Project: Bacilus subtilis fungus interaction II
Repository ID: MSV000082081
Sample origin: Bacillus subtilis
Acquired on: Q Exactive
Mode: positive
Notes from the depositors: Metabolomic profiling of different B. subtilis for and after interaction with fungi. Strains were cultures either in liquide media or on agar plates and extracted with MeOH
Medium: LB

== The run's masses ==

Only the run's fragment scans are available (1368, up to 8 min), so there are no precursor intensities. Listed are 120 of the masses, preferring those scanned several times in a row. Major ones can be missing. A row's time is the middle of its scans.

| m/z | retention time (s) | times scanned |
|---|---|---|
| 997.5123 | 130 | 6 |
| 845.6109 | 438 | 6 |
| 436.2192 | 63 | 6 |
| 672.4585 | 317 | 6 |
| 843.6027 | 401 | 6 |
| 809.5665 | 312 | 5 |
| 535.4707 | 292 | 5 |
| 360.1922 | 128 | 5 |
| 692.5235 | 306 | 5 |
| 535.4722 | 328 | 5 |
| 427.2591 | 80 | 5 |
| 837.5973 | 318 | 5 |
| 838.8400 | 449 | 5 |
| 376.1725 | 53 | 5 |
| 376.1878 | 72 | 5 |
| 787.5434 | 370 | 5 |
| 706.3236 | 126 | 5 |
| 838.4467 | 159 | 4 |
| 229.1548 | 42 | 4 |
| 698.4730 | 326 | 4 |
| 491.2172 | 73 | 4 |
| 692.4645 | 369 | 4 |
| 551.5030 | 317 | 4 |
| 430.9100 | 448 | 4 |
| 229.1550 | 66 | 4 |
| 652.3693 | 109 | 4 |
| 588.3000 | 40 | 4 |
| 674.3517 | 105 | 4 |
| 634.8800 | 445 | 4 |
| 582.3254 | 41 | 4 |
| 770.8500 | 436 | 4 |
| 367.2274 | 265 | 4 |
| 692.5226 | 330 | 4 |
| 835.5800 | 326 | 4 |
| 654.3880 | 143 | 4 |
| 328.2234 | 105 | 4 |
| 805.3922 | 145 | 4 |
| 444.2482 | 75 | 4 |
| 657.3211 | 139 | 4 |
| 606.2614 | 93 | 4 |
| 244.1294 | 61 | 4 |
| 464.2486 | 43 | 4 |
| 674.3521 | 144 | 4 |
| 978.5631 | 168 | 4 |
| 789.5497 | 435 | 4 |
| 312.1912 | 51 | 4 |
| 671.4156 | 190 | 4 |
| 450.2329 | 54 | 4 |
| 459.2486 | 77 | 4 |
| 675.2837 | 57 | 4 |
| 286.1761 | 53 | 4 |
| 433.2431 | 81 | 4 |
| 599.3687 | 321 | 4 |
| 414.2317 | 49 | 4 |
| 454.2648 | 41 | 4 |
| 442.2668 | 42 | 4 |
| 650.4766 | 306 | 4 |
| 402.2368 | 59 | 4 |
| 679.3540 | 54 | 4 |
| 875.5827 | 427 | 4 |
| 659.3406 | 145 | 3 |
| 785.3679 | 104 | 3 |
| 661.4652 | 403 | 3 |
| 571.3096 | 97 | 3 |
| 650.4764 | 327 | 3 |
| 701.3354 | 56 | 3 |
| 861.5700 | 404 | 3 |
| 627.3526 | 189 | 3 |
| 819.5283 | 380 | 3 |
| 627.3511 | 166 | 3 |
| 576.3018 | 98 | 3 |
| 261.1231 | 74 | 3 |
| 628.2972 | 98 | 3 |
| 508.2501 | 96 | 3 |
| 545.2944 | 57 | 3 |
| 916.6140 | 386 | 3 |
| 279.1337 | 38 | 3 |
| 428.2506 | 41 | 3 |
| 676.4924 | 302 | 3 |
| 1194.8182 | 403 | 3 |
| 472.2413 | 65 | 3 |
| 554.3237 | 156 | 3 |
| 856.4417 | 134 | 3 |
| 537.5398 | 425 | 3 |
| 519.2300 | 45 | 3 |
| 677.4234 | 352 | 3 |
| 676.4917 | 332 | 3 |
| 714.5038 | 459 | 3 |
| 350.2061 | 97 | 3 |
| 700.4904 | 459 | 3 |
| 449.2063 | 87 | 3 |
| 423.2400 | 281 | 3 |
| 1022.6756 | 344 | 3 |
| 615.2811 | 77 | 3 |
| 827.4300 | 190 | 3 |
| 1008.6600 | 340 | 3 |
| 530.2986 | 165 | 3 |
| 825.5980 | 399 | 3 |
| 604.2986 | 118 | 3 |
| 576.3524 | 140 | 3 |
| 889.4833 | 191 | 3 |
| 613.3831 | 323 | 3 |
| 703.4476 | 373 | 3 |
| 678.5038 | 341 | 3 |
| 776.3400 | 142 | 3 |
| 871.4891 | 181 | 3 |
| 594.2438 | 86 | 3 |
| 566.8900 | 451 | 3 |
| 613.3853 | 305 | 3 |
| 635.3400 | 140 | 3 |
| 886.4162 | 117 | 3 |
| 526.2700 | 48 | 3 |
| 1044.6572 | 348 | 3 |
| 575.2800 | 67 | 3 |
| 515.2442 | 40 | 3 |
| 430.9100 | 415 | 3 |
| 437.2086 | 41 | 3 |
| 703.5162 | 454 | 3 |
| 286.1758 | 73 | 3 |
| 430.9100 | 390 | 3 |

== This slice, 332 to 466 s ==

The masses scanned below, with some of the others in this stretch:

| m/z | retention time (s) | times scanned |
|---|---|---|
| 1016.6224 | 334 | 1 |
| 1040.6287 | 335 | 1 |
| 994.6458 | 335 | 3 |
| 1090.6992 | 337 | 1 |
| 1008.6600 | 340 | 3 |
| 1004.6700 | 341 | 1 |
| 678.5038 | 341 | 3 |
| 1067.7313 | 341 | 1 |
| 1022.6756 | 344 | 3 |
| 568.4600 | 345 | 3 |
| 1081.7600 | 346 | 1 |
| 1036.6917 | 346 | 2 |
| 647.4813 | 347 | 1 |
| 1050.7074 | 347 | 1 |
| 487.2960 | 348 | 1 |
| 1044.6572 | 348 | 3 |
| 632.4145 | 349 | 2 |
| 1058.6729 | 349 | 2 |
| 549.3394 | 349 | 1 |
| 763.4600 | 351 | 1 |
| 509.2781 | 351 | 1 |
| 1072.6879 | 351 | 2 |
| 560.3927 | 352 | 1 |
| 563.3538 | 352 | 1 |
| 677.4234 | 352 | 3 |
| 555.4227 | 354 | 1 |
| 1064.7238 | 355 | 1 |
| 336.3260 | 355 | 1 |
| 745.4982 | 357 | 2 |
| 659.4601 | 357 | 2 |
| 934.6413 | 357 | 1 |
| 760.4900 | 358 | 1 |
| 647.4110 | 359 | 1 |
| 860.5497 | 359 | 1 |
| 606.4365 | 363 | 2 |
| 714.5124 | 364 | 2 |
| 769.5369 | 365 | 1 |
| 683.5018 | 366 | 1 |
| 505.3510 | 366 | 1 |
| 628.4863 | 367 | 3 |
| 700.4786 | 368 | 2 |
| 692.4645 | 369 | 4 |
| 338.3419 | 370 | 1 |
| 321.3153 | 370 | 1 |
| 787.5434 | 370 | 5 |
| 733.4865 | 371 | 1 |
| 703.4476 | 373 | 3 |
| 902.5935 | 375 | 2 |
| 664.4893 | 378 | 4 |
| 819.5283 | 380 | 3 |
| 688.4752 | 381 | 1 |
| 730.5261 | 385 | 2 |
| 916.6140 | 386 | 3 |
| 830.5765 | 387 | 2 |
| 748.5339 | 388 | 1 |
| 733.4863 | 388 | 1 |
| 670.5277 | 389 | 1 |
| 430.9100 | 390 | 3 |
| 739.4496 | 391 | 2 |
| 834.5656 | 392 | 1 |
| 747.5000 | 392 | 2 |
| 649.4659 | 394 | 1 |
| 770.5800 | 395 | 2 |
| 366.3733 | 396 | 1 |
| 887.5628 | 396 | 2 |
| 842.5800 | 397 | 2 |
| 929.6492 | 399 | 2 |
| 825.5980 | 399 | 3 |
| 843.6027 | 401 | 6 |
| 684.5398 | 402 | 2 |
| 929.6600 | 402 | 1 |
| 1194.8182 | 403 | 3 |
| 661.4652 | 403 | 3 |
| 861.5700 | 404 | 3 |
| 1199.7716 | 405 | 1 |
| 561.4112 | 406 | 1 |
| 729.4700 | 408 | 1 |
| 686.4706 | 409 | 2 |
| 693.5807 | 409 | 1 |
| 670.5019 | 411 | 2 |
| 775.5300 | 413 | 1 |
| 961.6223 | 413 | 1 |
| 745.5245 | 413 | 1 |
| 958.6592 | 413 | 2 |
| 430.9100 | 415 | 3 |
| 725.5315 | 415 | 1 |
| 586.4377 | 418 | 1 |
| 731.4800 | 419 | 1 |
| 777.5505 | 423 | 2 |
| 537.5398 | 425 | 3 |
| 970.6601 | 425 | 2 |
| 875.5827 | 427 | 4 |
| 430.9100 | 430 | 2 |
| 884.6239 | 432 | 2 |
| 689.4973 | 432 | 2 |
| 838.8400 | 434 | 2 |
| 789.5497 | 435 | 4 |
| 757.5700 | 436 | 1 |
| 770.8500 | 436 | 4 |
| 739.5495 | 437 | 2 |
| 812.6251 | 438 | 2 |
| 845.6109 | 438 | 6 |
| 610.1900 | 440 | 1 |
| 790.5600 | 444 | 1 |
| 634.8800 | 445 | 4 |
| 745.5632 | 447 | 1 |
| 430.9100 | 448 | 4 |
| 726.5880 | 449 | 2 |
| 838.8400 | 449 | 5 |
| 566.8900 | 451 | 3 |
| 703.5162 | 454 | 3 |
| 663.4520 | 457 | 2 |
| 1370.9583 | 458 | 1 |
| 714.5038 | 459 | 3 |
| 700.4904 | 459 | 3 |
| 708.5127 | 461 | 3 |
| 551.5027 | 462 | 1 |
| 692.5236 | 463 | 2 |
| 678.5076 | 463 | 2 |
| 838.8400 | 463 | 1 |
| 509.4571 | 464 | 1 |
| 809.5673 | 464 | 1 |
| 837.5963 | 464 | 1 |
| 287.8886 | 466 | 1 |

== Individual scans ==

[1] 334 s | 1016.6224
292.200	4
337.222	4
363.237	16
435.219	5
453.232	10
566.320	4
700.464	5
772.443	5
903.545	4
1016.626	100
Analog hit: Surfactin B | CC(C)CCCCCCCCC1CC(=O)NC(CCC(=O)O)C(=O)NC(CC(C)C)C(=O)NC(CC(C)C)C(=O)NC(C(C)C)C(=O)NC(CC(=O)O)C(=O)NC(CC(C)C)C(=O)NC(CC(C)C)C(=O)O1 | [M+Na]+ | delta -28.0313 | -C2H4. Formula C50H87N7O13, [M+Na]+. Probably C2H4 fewer (chain two carbons shorter); the site is not known. The link is tentative.
Assigned peaks: m/z 292.200 C14H27N3NaO2+; m/z 772.443 C33H63N7NaO12+; m/z 1016.626 precursor

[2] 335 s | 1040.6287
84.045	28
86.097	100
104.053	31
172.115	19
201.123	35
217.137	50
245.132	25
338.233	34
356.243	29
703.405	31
Fragments with one fitting formula: 86.097 C5H12N+, 84.045 C4H6NO+. Commonly read as 86.097 (leucine or isoleucine immonium), 84.045 (glutamate or glutamine fragment), though other structures fit.

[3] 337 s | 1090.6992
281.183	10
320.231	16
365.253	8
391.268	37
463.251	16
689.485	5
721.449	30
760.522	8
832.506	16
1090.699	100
Best ion formula, uncertain: C54H97N7NaO14+. Another ion of the same compound would help confirm this. Estimated probability 0.74.
Assigned peaks: m/z 281.183 C10H25N4O5+; m/z 320.231 C16H31N3NaO2+; m/z 1090.699 precursor

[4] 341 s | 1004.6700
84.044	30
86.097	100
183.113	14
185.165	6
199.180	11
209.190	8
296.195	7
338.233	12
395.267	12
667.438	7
Fragments with one fitting formula: 86.097 C5H12N+, 84.044 C4H6NO+. Commonly read as 86.097 (leucine or isoleucine immonium), 84.044 (glutamate or glutamine fragment), though other structures fit.

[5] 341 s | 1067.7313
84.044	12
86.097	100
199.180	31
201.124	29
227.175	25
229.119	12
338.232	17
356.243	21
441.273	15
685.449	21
[M+NH4]+ of C54H95N7O13: Surfactin D, CC(C)CCCCCCCCCCC1CC(=O)NC(CCC(=O)O)C(=O)NC(CC(C)C)C(=O)NC(CC(C)C)C(=O)NC(C(C)C)C(=O)NC(CC(=O)O)C(=O)NC(CC(C)C)C(=O)NC(CC(C)C)C(=O)O1, or an isomer much like it. Estimated probability 0.96.
Assigned peaks: m/z 84.044 C4H6NO+; m/z 86.097 C5H12N+; m/z 199.180 C11H23N2O+; m/z 201.124 C9H17N2O3+; m/z 227.175 C12H23N2O2+; m/z 338.232 C17H30N4O3+•; m/z 356.243 C19H34NO5+; m/z 441.273 C22H33N8O2+

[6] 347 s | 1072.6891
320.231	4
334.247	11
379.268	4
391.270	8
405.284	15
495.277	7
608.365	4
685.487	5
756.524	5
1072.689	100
[M+Na]+ of C54H95N7O13; probably Surfactin D, CC(C)CCCCCCCCCCC1CC(=O)NC(CCC(=O)O)C(=O)NC(CC(C)C)C(=O)NC(CC(C)C)C(=O)NC(C(C)C)C(=O)NC(CC(=O)O)C(=O)NC(CC(C)C)C(=O)NC(CC(C)C)C(=O)O1 or a near isomer. Estimated probability 0.87.
Assigned peaks: m/z 320.231 C16H31N3NaO2+; m/z 334.247 C17H33N3NaO2+; m/z 1072.689 precursor

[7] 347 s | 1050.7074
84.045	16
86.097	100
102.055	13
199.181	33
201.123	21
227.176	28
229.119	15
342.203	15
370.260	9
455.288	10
Elutes with scan 6, and together they fit one molecule, C54H95N7O13, as [M+Na]+ there and [M+H]+ here. The ion is then C54H96N7O13+.
Assigned peaks: m/z 84.045 C4H6NO+; m/z 86.097 C5H12N+; m/z 102.055 C4H8NO2+; m/z 199.181 C11H23N2O+; m/z 201.123 C9H17N2O3+; m/z 227.176 C12H23N2O2+; m/z 229.119 C10H17N2O4+; m/z 455.288 C22H39N4O6+
Structure candidates for C54H95N7O13 [M+H]+, most likely first: 0.19 CC(C)CCCCCCCCCC1CC(=O)NC(CCC(=O)O)C(=O)NC(CC(C)C)C(=O)NC(CC(C)C)C(=O)NC(CC(C)C)C(=O)NC(CC(=O)O)C(=O)NC(CC(C)C)C(=O)NC(CC(C)C)C(=O)O1 (in silico); 0.03 [Ile4,7]Surfactin, CCCCCCCCCCCCC1CC(=O)NC(CCC(=O)O)C(=O)NC(CC(C)C)C(=O)NC(CC(C)C)C(=O)NC(C(C)CC)C(=O)NC(CC(=O)O)C(=O)NC(CC(C)C)C(=O)NC(C(C)CC)C(=O)O1; 0.78 none of these

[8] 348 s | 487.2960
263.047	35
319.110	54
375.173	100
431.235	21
Tentatively CC(C)(C)c1cc2c(c(C(C)(C)C)c1)OP(=O)(O)Oc1c(cc(C(C)(C)C)cc1C(C)(C)C)C2 (C29H43O4P, [M+H]+). Estimated probability 0.54.
Assigned peaks: m/z 263.047 C13H12O4P+; m/z 319.110 C17H20O4P+ (C12H24 lost); m/z 375.173 C21H28O4P+ (C8H16 lost); m/z 431.235 C25H36O4P+ (C4H8 lost)
Structure candidates for C29H43O4P [M+H]+, most likely first: 0.54 CC(C)(C)c1cc2c(c(C(C)(C)C)c1)OP(=O)(O)Oc1c(cc(C(C)(C)C)cc1C(C)(C)C)C2; 0.04 CC(C)(C)c1ccc2c(C(C)(C)C)c1Cc1c(C(C)(C)C)ccc(c1C(C)(C)C)OP(=O)(O)O2; 0.04 COP1(=O)Oc2c(cc(C(C)(C)C)cc2C(C)(C)C)-c2cc(C(C)(C)C)cc(C(C)(C)C)c2O1; 0.04 CC(C)(C)c1cc2c(c(C(C)(C)C)c1)Cc1c(cc(C(C)(C)C)cc1C(C)(C)C)OP(=O)(O)O2; 0.34 none of these

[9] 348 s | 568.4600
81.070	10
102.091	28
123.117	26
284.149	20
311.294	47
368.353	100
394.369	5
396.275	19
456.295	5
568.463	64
Fragments with one fitting formula: 123.117 C9H15+, 102.091 C5H12NO+, 81.070 C6H9+.

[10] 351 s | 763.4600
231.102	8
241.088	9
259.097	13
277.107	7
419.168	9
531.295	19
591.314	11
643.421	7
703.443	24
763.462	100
Best ion formula, uncertain: C40H68NaO12+. Estimated probability 0.81.
Assigned peaks: m/z 231.102 C14H15O3+; m/z 259.097 C15H15O4+; m/z 277.107 C15H17O5+; m/z 419.168 C20H28NaO8+; m/z 531.295 C28H44NaO8+; m/z 591.314 C30H48NaO10+ (C10H20O2 lost); m/z 643.421 C38H59O8+; m/z 703.443 C40H63O10+; m/z 763.462 precursor

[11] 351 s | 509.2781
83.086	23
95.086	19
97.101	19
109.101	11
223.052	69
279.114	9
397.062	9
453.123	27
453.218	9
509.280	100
Elutes with scan 8, and the two masses fit one molecule, C29H43O4P, as [M+H]+ there and [M+Na]+ here. So this ion is probably C29H43NaO4P+.
Assigned peaks: m/z 83.086 C6H11+; m/z 95.086 C7H11+; m/z 97.101 C7H13+; m/z 109.101 C8H13+; m/z 453.218 C25H35NaO4P+ (C4H8 lost); m/z 509.280 precursor

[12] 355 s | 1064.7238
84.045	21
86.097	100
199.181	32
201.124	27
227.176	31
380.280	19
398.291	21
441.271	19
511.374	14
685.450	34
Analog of Surfactin A (CC(C)CCCCCCCC1CC(=O)NC(CCC(=O)O)C(=O)NC(CC(C)C)C(=O)NC(CC(C)C)C(=O)NC(C(C)C)C(=O)NC(CC(=O)O)C(=O)NC(CC(C)C)C(=O)NC(CC(C)C)C(=O)O1); mass difference +56.0626, +C4H8. Likely C55H97N7O13, observed as [M+H]+.
Assigned peaks: m/z 84.045 C4H6NO+; m/z 86.097 C5H12N+; m/z 199.181 C11H23N2O+; m/z 201.124 C9H17N2O3+; m/z 227.176 C12H23N2O2+; m/z 380.280 C22H38NO4+; m/z 511.374 C28H51N2O6+

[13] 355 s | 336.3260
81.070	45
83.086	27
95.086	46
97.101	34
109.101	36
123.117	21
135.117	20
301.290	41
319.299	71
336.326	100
Composition C22H42NO+; not identified further. Estimated probability 0.99.
Assigned peaks: m/z 81.070 C6H9+; m/z 83.086 C6H11+; m/z 95.086 C7H11+; m/z 97.101 C7H13+; m/z 109.101 C8H13+; m/z 123.117 C9H15+; m/z 135.117 C10H15+; m/z 301.290 C22H37+ (H2O + NH3 lost); m/z 319.299 C22H39O+ (NH3 lost); m/z 336.326 precursor

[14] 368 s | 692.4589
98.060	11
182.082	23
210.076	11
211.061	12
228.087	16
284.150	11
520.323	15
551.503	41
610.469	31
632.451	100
Fragments with one fitting formula: 98.060 C5H8NO+.

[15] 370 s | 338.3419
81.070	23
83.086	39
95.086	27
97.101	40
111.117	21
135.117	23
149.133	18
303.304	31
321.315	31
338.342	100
C22H44NO+; most likely C22H43NO as [M+H]+. No structure assigned. Estimated probability 0.97.
Assigned peaks: m/z 81.070 C6H9+; m/z 83.086 C6H11+; m/z 95.086 C7H11+; m/z 97.101 C7H13+; m/z 111.117 C8H15+; m/z 135.117 C10H15+; m/z 149.133 C11H17+; m/z 303.304 C22H39+ (H2O + NH3 lost); m/z 321.315 C22H41O+ (NH3 lost); m/z 338.342 precursor

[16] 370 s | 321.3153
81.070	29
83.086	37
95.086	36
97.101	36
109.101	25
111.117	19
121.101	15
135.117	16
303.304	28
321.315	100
Elutes with scan 15, and the two masses fit one molecule, C22H43NO, as [M+H]+ there and [M+H-NH3]+ here. The ion is then C22H41O+.
Assigned peaks: m/z 81.070 C6H9+; m/z 83.086 C6H11+; m/z 95.086 C7H11+; m/z 97.101 C7H13+; m/z 109.101 C8H13+; m/z 111.117 C8H15+; m/z 121.101 C9H13+; m/z 135.117 C10H15+ (C12H26O lost); m/z 303.304 C22H39+ (H2O lost); m/z 321.315 precursor

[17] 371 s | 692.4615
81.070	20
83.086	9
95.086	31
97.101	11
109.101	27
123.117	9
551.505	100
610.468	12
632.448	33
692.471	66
Fragments with one fitting formula: 123.117 C9H15+, 109.101 C8H13+, 97.101 C7H13+, 95.086 C7H11+, 83.086 C6H11+, 81.070 C6H9+.

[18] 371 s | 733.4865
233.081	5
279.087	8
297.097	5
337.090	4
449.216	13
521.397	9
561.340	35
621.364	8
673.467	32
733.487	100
Losses from the precursor: C2H4O2 to 673.467.

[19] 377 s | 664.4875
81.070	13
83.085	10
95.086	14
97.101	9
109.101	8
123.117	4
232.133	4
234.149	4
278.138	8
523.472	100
Fragments with one fitting formula: 109.101 C8H13+, 97.101 C7H13+, 95.086 C7H11+, 83.085 C6H11+, 81.070 C6H9+.

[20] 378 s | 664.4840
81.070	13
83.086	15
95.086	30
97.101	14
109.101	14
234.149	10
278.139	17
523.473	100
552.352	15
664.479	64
Fragments with one fitting formula: 109.101 C8H13+, 97.101 C7H13+, 95.086 C7H11+, 83.086 C6H11+, 81.070 C6H9+. Candidate ion formulas, none certain: C35H70NO8S+, score 0.11.

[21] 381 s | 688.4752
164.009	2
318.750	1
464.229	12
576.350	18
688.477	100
Best ion formula, uncertain: C38H67NNaO8+. Another ion of the same compound would help confirm this. Estimated probability 0.56.
Assigned peaks: m/z 164.009 C6H5NaO4+•; m/z 576.350 C30H51NNaO8+ (C8H16 lost); m/z 688.477 precursor

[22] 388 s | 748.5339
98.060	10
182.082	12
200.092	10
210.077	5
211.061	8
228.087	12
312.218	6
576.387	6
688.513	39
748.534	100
Best ion formula, uncertain: C41H75NNaO9+. Estimated probability 0.68.
Assigned peaks: m/z 98.060 C5H8NO+; m/z 182.082 C9H12NO3+; m/z 200.092 C9H14NO4+; m/z 210.077 C10H12NO4+; m/z 211.061 C10H11O5+; m/z 228.087 C10H14NO5+; m/z 312.218 C17H30NO4+; m/z 576.387 C31H55NNaO7+ (C10H20O2 lost); m/z 688.513 C39H71NNaO7+ (C2H4O2 lost); m/z 748.534 precursor

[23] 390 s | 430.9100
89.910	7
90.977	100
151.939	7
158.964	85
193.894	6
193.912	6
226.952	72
Likely salt cluster ion. Estimated probability 0.80.

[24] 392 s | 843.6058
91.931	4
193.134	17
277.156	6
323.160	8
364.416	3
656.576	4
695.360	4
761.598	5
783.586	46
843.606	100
Losses from the precursor: C2H4O2 to 783.586.

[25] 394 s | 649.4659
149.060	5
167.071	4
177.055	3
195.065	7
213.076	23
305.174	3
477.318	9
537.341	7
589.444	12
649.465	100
C36H66NaO8+; most likely C36H66O8 as [M+Na]+. No structure assigned. Estimated probability 0.92. Likely class: Carboxylic acids and derivatives.
Assigned peaks: m/z 149.060 C9H9O2+; m/z 167.071 C9H11O3+; m/z 177.055 C10H9O3+; m/z 195.065 C10H11O4+; m/z 213.076 C10H13O5+; m/z 477.318 C26H46NaO6+ (C10H20O2 lost); m/z 537.341 C28H50NaO8+ (C8H16 lost); m/z 589.444 C34H62NaO6+ (C2H4O2 lost); m/z 649.465 precursor

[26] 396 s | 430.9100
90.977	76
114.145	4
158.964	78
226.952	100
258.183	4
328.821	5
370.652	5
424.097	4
Likely salt cluster ion. Estimated probability 0.80.

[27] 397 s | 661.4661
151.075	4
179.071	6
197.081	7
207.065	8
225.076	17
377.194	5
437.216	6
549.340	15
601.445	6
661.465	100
Losses from the precursor: C2H4O2 to 601.445. Fragments with one fitting formula: 151.075 C9H11O2+. Candidate ion formulas, none certain: C37H66NaO8+, score 0.14.

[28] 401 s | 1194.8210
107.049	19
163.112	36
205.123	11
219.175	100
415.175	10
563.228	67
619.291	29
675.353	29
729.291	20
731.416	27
Likely Antioxidant 1010, CC(C)(C)c1cc(CCC(=O)OCC(COC(=O)CCc2cc(C(C)(C)C)c(O)c(C(C)(C)C)c2)(COC(=O)CCc2cc(C(C)(C)C)c(O)c(C(C)(C)C)c2)COC(=O)CCc2cc(C(C)(C)C)c(O)c(C(C)(C)C)c2)cc(C(C)(C)C)c1O (C73H108O12, [M+NH4]+). Estimated probability 0.85.
Assigned peaks: m/z 107.049 C7H7O+ hydroxybenzyl; m/z 163.112 C11H15O+; m/z 205.123 C13H17O2+; m/z 219.175 C15H23O+ (piece *Cc1cc(C(C)(C)C)c(O)c(C(C)(C)C)c1); m/z 415.175 C23H27O7+; m/z 675.353 C40H51O9+; m/z 729.291 C41H45O12+; m/z 731.416 C44H59O9+
Structure candidates for C73H108O12 [M+NH4]+, most likely first: 0.85 Antioxidant 1010, CC(C)(C)c1cc(CCC(=O)OCC(COC(=O)CCc2cc(C(C)(C)C)c(O)c(C(C)(C)C)c2)(COC(=O)CCc2cc(C(C)(C)C)c(O)c(C(C)(C)C)c2)COC(=O)CCc2cc(C(C)(C)C)c(O)c(C(C)(C)C)c2)cc(C(C)(C)C)c1O; 0.15 none of these

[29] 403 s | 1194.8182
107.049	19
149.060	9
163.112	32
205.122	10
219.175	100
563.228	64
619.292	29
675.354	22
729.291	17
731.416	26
Likely Antioxidant 1010, CC(C)(C)c1cc(CCC(=O)OCC(COC(=O)CCc2cc(C(C)(C)C)c(O)c(C(C)(C)C)c2)(COC(=O)CCc2cc(C(C)(C)C)c(O)c(C(C)(C)C)c2)COC(=O)CCc2cc(C(C)(C)C)c(O)c(C(C)(C)C)c2)cc(C(C)(C)C)c1O (C73H108O12, [M+NH4]+). Estimated probability 0.85.
Assigned peaks: m/z 107.049 C7H7O+ hydroxybenzyl; m/z 149.060 C9H9O2+; m/z 163.112 C11H15O+; m/z 205.122 C13H17O2+; m/z 219.175 C15H23O+ (piece *Cc1cc(C(C)(C)C)c(O)c(C(C)(C)C)c1); m/z 675.354 C40H51O9+; m/z 729.291 C41H45O12+; m/z 731.416 C44H59O9+
Structure candidates for C73H108O12 [M+NH4]+, most likely first: 0.85 Antioxidant 1010, CC(C)(C)c1cc(CCC(=O)OCC(COC(=O)CCc2cc(C(C)(C)C)c(O)c(C(C)(C)C)c2)(COC(=O)CCc2cc(C(C)(C)C)c(O)c(C(C)(C)C)c2)COC(=O)CCc2cc(C(C)(C)C)c(O)c(C(C)(C)C)c2)cc(C(C)(C)C)c1O; 0.15 none of these

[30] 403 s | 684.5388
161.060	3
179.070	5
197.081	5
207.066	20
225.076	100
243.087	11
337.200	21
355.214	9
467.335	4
C39H74NO8+; most likely C39H70O8 as [M+NH4]+. No structure assigned. Estimated probability 0.77.
Assigned peaks: m/z 179.070 C10H11O3+; m/z 197.081 C10H13O4+; m/z 207.066 C11H11O4+; m/z 225.076 C11H13O5+; m/z 243.087 C11H15O6+

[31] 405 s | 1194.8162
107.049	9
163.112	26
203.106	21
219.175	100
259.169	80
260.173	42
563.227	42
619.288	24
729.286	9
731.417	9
Likely Antioxidant 1010, CC(C)(C)c1cc(CCC(=O)OCC(COC(=O)CCc2cc(C(C)(C)C)c(O)c(C(C)(C)C)c2)(COC(=O)CCc2cc(C(C)(C)C)c(O)c(C(C)(C)C)c2)COC(=O)CCc2cc(C(C)(C)C)c(O)c(C(C)(C)C)c2)cc(C(C)(C)C)c1O (C73H108O12, [M+NH4]+). Another ion of the same compound would help confirm this. Estimated probability 0.88.
Assigned peaks: m/z 107.049 C7H7O+ hydroxybenzyl; m/z 163.112 C11H15O+; m/z 203.106 C13H15O2+; m/z 219.175 C15H23O+ (piece *Cc1cc(C(C)(C)C)c(O)c(C(C)(C)C)c1); m/z 259.169 C17H23O2+; m/z 731.417 C44H59O9+

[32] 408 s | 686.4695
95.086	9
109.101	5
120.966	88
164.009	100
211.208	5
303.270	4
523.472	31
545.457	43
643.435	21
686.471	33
Fragments with one fitting formula: 109.101 C8H13+, 95.086 C7H11+.

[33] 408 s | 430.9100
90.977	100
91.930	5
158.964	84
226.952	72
Likely salt cluster ion. Estimated probability 0.80.

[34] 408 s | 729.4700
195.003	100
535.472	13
C37H71NaO10P+; most likely C37H71O10P as [M+Na]+. No structure assigned. Estimated probability 0.97.
Assigned peaks: m/z 195.003 C3H9NaO6P+; m/z 535.472 C34H63O4+ (C3H8NaO6P lost)

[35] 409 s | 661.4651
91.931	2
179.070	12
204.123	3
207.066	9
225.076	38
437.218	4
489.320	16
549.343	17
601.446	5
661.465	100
Best ion formula, uncertain: C37H66NaO8+.
Assigned peaks: m/z 179.070 C10H11O3+; m/z 207.066 C11H11O4+; m/z 225.076 C11H13O5+; m/z 489.320 C27H46NaO6+ (C10H20O2 lost); m/z 661.465 precursor

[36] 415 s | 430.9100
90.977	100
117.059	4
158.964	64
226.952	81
Likely salt cluster ion. Estimated probability 0.80.

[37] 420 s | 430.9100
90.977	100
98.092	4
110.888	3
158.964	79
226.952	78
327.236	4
Likely salt cluster ion. Estimated probability 0.80.

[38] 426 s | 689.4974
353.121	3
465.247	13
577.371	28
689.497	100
Candidate ion formulas, none certain: C39H70NaO8+, score 0.21.

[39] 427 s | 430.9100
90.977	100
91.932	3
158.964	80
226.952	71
Likely salt cluster ion. Estimated probability 0.80.

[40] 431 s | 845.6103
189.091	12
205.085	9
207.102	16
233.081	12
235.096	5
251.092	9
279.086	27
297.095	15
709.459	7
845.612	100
No confident match or formula.

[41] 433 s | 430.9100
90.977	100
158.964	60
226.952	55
Likely salt cluster ion. Estimated probability 0.80.

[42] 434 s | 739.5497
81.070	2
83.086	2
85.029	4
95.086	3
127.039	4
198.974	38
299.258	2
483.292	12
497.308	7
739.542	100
Fragments with one fitting formula: 127.039 C6H7O3+, 95.086 C7H11+, 85.029 C4H5O2+, 83.086 C6H11+, 81.070 C6H9+.

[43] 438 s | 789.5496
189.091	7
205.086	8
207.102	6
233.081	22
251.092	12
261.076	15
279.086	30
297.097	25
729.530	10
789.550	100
Best ion formula, uncertain: C44H78NaO10+. Estimated probability 0.60.
Assigned peaks: m/z 189.091 C12H13O2+; m/z 205.086 C12H13O3+; m/z 207.102 C12H15O3+; m/z 233.081 C13H13O4+; m/z 251.092 C13H15O5+; m/z 261.076 C14H13O5+; m/z 279.086 C14H15O6+; m/z 297.097 C14H17O7+; m/z 789.550 precursor

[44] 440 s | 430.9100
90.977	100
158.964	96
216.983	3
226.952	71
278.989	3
Likely salt cluster ion. Estimated probability 0.80.

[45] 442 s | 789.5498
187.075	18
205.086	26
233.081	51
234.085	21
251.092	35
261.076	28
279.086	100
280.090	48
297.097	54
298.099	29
Best ion formula, uncertain: C44H78NaO10+. Estimated probability 0.60.
Assigned peaks: m/z 187.075 C12H11O2+; m/z 205.086 C12H13O3+; m/z 233.081 C13H13O4+; m/z 251.092 C13H15O5+; m/z 261.076 C14H13O5+; m/z 279.086 C14H15O6+; m/z 297.097 C14H17O7+

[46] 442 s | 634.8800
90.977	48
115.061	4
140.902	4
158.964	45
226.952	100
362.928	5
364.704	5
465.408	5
Likely salt cluster ion. Estimated probability 0.80.

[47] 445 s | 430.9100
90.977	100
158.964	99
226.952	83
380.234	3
Likely salt cluster ion. Estimated probability 0.80.

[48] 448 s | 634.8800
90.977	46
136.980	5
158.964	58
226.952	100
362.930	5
Likely salt cluster ion. Estimated probability 0.80.

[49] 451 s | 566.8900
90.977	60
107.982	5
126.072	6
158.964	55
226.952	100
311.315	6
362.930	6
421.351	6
Likely salt cluster ion. Estimated probability 0.80.

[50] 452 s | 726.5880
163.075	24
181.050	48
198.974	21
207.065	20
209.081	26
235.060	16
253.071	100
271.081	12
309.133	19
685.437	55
Not annotated.

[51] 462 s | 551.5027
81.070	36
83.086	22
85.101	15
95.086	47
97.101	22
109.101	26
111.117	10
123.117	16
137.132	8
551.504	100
Best ion formula, uncertain: C35H67O4+. Estimated probability 0.70. Likely class: Glycerolipids.
Assigned peaks: m/z 81.070 C6H9+; m/z 83.086 C6H11+; m/z 85.101 C6H13+; m/z 95.086 C7H11+; m/z 97.101 C7H13+; m/z 109.101 C8H13+; m/z 111.117 C8H15+; m/z 123.117 C9H15+; m/z 137.132 C10H17+; m/z 551.504 precursor

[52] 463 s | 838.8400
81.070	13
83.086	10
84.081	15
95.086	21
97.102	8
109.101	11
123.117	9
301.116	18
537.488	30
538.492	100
Likely salt cluster ion. A better scan would help confirm this. Estimated probability 0.80.

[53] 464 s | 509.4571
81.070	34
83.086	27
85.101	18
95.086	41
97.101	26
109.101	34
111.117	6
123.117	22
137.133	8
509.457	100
Best ion formula, uncertain: C32H61O4+. Estimated probability 0.81.
Assigned peaks: m/z 81.070 C6H9+; m/z 83.086 C6H11+; m/z 85.101 C6H13+; m/z 95.086 C7H11+; m/z 97.101 C7H13+; m/z 109.101 C8H13+; m/z 111.117 C8H15+; m/z 123.117 C9H15+; m/z 137.133 C10H17+; m/z 509.457 precursor

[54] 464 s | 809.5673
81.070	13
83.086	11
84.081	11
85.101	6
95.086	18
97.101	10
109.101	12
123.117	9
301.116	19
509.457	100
C41H82N2O11P+; most likely C41H81N2O11P as [M+H]+. No structure assigned. Estimated probability 0.90.
Assigned peaks: m/z 81.070 C6H9+; m/z 83.086 C6H11+; m/z 84.081 C5H10N+; m/z 85.101 C6H13+; m/z 95.086 C7H11+; m/z 97.101 C7H13+; m/z 109.101 C8H13+; m/z 123.117 C9H15+; m/z 301.116 C9H22N2O7P+; m/z 509.457 C32H61O4+
Structure candidates for C41H81N2O11P [M+H]+, most likely first: 0.26 CCCCCCCCCCCCCCC(=O)OCC(COP(=O)(O)OCC(O)COC(=O)C(N)CCCCN)OC(=O)CCCCCCCCCCCCC; 0.13 CCCCCCCCCCCCCCC(=O)OC(COC(=O)CCCCCCCCCCCCC)COP(=O)(O)OCC(O)COC(=O)C(N)CCCCN (in silico); 0.61 none of these

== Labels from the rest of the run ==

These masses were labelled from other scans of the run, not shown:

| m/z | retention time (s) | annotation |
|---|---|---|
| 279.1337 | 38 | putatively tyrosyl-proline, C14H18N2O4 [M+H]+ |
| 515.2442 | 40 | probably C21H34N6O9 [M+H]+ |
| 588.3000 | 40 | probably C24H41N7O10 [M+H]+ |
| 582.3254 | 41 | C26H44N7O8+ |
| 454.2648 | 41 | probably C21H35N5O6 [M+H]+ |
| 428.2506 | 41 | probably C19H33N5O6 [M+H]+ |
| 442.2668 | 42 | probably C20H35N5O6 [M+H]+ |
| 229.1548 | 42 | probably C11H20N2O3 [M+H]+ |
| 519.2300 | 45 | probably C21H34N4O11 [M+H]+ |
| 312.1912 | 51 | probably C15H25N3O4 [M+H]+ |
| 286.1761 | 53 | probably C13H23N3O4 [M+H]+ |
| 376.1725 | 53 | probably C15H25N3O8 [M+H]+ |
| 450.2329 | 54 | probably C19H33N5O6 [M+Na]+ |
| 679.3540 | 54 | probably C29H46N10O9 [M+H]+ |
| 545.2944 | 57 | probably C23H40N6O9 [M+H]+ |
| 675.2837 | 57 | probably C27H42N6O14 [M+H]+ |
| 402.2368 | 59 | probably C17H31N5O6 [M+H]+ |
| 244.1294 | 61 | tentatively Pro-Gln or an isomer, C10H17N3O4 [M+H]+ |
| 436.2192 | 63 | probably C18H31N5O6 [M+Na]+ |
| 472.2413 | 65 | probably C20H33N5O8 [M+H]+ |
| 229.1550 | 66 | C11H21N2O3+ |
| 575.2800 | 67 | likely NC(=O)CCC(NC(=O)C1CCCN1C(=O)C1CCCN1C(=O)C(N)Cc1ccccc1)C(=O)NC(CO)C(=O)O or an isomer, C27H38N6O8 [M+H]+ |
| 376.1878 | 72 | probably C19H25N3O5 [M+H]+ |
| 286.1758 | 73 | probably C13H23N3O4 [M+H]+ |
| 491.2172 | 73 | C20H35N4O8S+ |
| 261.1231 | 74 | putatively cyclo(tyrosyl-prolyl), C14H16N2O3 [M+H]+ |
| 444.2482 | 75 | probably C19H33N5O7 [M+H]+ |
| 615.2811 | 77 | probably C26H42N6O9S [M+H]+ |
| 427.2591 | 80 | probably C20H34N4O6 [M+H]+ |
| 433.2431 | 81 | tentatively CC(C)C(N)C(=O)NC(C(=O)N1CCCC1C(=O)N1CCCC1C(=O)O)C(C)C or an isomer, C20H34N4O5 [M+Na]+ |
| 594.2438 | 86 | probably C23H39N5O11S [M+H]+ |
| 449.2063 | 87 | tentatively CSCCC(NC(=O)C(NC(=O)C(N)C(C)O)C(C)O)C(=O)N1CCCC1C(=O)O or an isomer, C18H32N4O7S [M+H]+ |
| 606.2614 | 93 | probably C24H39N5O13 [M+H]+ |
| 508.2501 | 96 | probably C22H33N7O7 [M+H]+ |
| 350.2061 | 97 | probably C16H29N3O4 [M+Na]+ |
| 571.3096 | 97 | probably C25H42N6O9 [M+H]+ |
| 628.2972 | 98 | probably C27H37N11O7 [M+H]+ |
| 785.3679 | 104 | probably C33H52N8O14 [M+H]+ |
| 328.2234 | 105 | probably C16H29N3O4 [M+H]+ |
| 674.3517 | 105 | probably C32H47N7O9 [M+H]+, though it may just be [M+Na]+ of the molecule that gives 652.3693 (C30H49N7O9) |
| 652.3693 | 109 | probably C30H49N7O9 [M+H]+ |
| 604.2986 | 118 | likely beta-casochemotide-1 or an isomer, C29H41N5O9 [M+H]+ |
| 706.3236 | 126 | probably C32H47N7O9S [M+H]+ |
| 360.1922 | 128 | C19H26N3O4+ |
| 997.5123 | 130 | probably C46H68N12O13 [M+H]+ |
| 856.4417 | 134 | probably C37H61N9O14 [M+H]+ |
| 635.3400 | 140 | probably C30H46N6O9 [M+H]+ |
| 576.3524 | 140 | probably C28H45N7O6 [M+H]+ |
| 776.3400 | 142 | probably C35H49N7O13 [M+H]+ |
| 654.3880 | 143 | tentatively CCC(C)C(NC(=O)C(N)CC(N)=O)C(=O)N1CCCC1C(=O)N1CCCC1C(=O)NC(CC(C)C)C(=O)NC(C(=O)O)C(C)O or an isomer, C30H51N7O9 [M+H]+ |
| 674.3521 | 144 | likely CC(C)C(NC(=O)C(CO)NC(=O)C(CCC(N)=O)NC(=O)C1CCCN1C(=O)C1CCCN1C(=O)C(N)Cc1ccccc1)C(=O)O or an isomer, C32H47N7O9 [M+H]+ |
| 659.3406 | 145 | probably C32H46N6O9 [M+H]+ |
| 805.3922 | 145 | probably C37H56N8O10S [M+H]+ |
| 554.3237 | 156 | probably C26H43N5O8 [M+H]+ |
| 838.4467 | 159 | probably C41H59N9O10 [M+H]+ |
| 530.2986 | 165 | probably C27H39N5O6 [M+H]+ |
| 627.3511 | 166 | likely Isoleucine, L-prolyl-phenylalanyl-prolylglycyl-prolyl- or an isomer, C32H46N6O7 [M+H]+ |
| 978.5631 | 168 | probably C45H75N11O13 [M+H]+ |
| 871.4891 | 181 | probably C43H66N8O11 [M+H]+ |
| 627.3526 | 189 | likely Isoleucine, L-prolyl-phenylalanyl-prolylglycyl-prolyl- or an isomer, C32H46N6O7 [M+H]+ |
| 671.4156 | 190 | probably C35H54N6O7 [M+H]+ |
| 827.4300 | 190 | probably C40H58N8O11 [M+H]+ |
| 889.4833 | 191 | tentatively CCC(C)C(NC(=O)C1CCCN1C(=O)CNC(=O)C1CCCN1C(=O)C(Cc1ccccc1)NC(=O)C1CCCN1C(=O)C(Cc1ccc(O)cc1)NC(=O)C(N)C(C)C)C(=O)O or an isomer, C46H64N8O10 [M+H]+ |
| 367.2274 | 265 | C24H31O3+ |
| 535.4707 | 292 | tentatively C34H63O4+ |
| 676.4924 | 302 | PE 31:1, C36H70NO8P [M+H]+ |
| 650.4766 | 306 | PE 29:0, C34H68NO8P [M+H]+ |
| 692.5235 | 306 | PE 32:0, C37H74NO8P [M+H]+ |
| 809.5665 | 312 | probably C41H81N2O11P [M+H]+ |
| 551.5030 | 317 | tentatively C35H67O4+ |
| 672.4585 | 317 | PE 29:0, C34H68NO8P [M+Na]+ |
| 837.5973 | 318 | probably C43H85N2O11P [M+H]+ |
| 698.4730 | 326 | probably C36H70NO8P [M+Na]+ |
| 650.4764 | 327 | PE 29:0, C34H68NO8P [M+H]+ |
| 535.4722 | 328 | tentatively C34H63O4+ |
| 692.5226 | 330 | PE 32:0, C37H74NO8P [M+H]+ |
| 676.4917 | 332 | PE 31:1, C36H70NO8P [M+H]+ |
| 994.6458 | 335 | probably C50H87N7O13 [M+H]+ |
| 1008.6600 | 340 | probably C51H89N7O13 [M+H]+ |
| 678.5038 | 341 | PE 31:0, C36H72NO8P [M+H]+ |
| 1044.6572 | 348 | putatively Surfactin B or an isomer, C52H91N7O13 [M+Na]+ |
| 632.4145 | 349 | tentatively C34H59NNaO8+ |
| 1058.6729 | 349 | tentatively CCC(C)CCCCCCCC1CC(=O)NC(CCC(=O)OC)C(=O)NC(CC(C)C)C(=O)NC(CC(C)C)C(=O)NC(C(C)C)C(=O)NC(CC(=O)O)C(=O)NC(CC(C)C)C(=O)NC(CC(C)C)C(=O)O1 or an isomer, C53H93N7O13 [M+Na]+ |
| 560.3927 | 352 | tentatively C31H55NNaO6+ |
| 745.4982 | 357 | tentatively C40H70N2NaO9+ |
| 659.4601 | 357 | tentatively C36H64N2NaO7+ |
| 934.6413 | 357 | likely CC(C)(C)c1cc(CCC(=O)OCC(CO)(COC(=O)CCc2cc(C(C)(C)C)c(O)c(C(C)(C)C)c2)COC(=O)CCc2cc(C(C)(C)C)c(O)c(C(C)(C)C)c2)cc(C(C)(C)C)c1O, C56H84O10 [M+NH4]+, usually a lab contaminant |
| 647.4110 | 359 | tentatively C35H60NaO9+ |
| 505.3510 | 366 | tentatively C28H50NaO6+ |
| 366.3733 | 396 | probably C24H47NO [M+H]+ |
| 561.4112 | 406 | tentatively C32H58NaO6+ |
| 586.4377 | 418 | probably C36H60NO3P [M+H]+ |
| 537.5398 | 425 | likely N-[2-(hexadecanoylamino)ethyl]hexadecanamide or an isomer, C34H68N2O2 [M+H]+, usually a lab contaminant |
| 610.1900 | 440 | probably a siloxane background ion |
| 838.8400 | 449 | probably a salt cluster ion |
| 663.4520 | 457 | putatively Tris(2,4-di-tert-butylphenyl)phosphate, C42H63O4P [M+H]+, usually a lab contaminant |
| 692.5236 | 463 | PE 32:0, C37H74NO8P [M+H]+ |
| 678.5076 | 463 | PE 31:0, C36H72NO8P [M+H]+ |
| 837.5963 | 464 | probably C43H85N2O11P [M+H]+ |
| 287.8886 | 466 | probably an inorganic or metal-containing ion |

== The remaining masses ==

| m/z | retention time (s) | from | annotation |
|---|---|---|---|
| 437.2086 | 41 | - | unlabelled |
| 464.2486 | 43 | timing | probably [M+Na]+ of the molecule that gives 442.2668 (C20H35N5O6) |
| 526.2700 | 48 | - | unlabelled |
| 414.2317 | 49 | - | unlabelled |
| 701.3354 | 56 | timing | probably [M+Na]+ of the molecule that gives 679.3540 (C29H46N10O9) |
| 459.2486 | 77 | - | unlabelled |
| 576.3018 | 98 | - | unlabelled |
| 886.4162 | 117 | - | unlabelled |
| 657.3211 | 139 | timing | probably [M+Na]+ of the molecule that gives 635.3400 (C30H46N6O9) |
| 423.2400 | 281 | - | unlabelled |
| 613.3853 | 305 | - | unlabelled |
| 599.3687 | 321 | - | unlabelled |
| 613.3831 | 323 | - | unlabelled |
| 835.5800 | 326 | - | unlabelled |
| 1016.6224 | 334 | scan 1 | probably C50H87N7O13 [M+Na]+ |
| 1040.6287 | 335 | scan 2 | unlabelled |
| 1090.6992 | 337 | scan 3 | tentatively C54H97N7NaO14+ |
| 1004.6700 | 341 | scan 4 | unlabelled |
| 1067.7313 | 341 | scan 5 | Surfactin D or an isomer, C54H95N7O13 [M+NH4]+ |
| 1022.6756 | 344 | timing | probably [M+H]+ of the molecule that gives 1044.6572 (putatively Surfactin B or an isomer) |
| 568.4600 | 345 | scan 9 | unlabelled |
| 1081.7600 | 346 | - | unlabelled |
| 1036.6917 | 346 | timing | probably [M+H]+ of the molecule that gives 1058.6729 (C53H93N7O13) |
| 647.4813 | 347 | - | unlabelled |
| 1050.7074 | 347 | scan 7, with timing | probably [M+H]+ of the molecule that gives 1072.6879 (likely Surfactin D or an isomer) |
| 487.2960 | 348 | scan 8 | tentatively CC(C)(C)c1cc2c(c(C(C)(C)C)c1)OP(=O)(O)Oc1c(cc(C(C)(C)C)cc1C(C)(C)C)C2, C29H43O4P [M+H]+, usually a lab contaminant |
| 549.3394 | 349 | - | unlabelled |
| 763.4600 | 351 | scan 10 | tentatively C40H68NaO12+ |
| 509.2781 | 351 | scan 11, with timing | probably [M+Na]+ of the molecule that gives 487.2960 (C29H43O4P), usually a lab contaminant |
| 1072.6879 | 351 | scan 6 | likely Surfactin D or an isomer, C54H95N7O13 [M+Na]+ |
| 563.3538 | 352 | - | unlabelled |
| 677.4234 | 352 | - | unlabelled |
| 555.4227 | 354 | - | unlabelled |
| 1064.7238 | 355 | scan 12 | probably C55H97N7O13 [M+H]+ |
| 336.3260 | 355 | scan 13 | C22H42NO+ |
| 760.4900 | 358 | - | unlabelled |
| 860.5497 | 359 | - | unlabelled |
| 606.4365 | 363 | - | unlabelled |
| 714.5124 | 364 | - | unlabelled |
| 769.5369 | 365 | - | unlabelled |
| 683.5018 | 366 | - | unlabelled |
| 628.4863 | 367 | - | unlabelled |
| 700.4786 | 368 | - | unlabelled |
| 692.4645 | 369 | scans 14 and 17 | unlabelled |
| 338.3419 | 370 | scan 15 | probably C22H43NO [M+H]+ |
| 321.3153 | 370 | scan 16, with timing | probably [M+H-NH3]+ of the molecule that gives 338.3419 (C22H43NO) |
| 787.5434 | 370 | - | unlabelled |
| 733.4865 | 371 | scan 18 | unlabelled |
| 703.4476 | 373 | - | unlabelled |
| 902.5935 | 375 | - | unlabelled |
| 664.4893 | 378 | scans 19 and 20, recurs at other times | unlabelled (perhaps background, or a peak's tail) |
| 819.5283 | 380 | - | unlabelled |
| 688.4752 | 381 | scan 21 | tentatively C38H67NNaO8+ |
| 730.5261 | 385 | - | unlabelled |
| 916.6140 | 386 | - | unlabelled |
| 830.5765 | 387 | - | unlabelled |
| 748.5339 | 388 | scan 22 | tentatively C41H75NNaO9+ |
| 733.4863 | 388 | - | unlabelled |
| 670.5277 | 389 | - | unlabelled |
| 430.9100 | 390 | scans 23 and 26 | probably a salt cluster ion |
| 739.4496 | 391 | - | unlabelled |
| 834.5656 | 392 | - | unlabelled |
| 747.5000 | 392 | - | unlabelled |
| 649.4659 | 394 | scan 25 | probably C36H66O8 [M+Na]+ |
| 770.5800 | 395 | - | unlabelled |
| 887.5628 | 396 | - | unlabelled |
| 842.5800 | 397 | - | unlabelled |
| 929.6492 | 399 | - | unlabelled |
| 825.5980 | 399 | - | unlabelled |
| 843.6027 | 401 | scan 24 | unlabelled |
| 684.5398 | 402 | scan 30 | probably C39H70O8 [M+NH4]+ |
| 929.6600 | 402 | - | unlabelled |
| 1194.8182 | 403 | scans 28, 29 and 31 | likely Antioxidant 1010, C73H108O12 [M+NH4]+, usually a lab contaminant |
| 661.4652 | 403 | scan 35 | tentatively C37H66NaO8+ |
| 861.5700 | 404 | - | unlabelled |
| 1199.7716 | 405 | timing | probably [M+Na]+ of the molecule that gives 1194.8182 (likely Antioxidant 1010), usually a lab contaminant |
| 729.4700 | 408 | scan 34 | probably C37H71O10P [M+Na]+ |
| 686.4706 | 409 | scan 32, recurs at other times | unlabelled (perhaps background, or a peak's tail) |
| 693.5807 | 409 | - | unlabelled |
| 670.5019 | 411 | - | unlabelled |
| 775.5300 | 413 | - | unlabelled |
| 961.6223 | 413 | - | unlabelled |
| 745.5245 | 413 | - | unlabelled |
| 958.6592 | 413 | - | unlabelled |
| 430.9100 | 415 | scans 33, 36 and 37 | probably a salt cluster ion |
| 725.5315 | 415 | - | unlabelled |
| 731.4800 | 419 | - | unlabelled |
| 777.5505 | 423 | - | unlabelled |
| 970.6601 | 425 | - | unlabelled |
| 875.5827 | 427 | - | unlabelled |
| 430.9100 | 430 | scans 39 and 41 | probably a salt cluster ion |
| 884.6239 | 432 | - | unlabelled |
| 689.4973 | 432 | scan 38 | unlabelled |
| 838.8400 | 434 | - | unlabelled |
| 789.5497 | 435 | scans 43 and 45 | tentatively C44H78NaO10+ |
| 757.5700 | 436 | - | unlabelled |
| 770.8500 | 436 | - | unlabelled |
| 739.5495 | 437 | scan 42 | unlabelled |
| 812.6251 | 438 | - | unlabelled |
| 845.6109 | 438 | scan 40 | unlabelled |
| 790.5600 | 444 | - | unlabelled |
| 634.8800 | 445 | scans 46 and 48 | probably a salt cluster ion |
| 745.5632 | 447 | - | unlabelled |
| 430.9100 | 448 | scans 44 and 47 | probably a salt cluster ion |
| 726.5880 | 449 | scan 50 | unlabelled |
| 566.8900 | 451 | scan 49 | probably a salt cluster ion |
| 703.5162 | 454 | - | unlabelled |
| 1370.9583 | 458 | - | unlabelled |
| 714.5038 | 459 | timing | probably [M+Na]+ of the molecule that gives 692.5236 (PE 32:0) |
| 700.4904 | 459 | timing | probably [M+Na]+ of the molecule that gives 678.5076 (PE 31:0) |
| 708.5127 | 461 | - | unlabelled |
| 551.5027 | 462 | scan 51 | tentatively C35H67O4+ |
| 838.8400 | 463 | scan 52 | probably a salt cluster ion |
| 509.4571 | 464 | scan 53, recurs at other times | tentatively C32H61O4+ (perhaps background, or a peak's tail) |
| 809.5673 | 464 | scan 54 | probably C41H81N2O11P [M+H]+ |

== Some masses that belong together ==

- At 42 s, 2 masses probably come from one molecule, C20H35N5O6: 442.2668 [M+H]+ and 464.2486 [M+Na]+.
- At 54 s, 2 masses probably come from one molecule, C29H46N10O9: 679.3540 [M+H]+ and 701.3354 [M+Na]+.
- At 140 s, 2 masses probably come from one molecule, C30H46N6O9: 635.3400 [M+H]+ and 657.3211 [M+Na]+.
- At 348 s, 2 masses probably come from one molecule, tentatively CC(C)(C)c1cc2c(c(C(C)(C)C)c1)OP(=O)(O)Oc1c(cc(C(C)(C)C)cc1C(C)(C)C)C2 (C29H43O4P), usually a lab contaminant: 487.2960 [M+H]+ and 509.2781 [M+Na]+.
- At 348 s, 2 masses probably come from one molecule, putatively Surfactin B or an isomer (C52H91N7O13): 1044.6572 [M+Na]+ and 1022.6756 [M+H]+.
- At 349 s, 2 masses probably come from one molecule, tentatively CCC(C)CCCCCCCC1CC(=O)NC(CCC(=O)OC)C(=O)NC(CC(C)C)C(=O)NC(CC(C)C)C(=O)NC(C(C)C)C(=O)NC(CC(=O)O)C(=O)NC(CC(C)C)C(=O)NC(CC(C)C)C(=O)O1 or an isomer (C53H93N7O13): 1058.6729 [M+Na]+ and 1036.6917 [M+H]+.
- At 351 s, 2 masses probably come from one molecule, likely Surfactin D or an isomer (C54H95N7O13): 1072.6879 [M+Na]+ and 1050.7074 [M+H]+.
- At 370 s, 2 masses probably come from one molecule, C22H43NO: 338.3419 [M+H]+ and 321.3153 [M+H-NH3]+.
- At 403 s, 2 masses probably come from one molecule, likely Antioxidant 1010 (C73H108O12), usually a lab contaminant: 1194.8182 [M+NH4]+ and 1199.7716 [M+Na]+.
- At 463 s, 2 masses probably come from one molecule, PE 32:0 (C37H74NO8P): 692.5236 [M+H]+ and 714.5038 [M+Na]+.
- At 463 s, 2 masses probably come from one molecule, PE 31:0 (C36H72NO8P): 678.5076 [M+H]+ and 700.4904 [M+Na]+.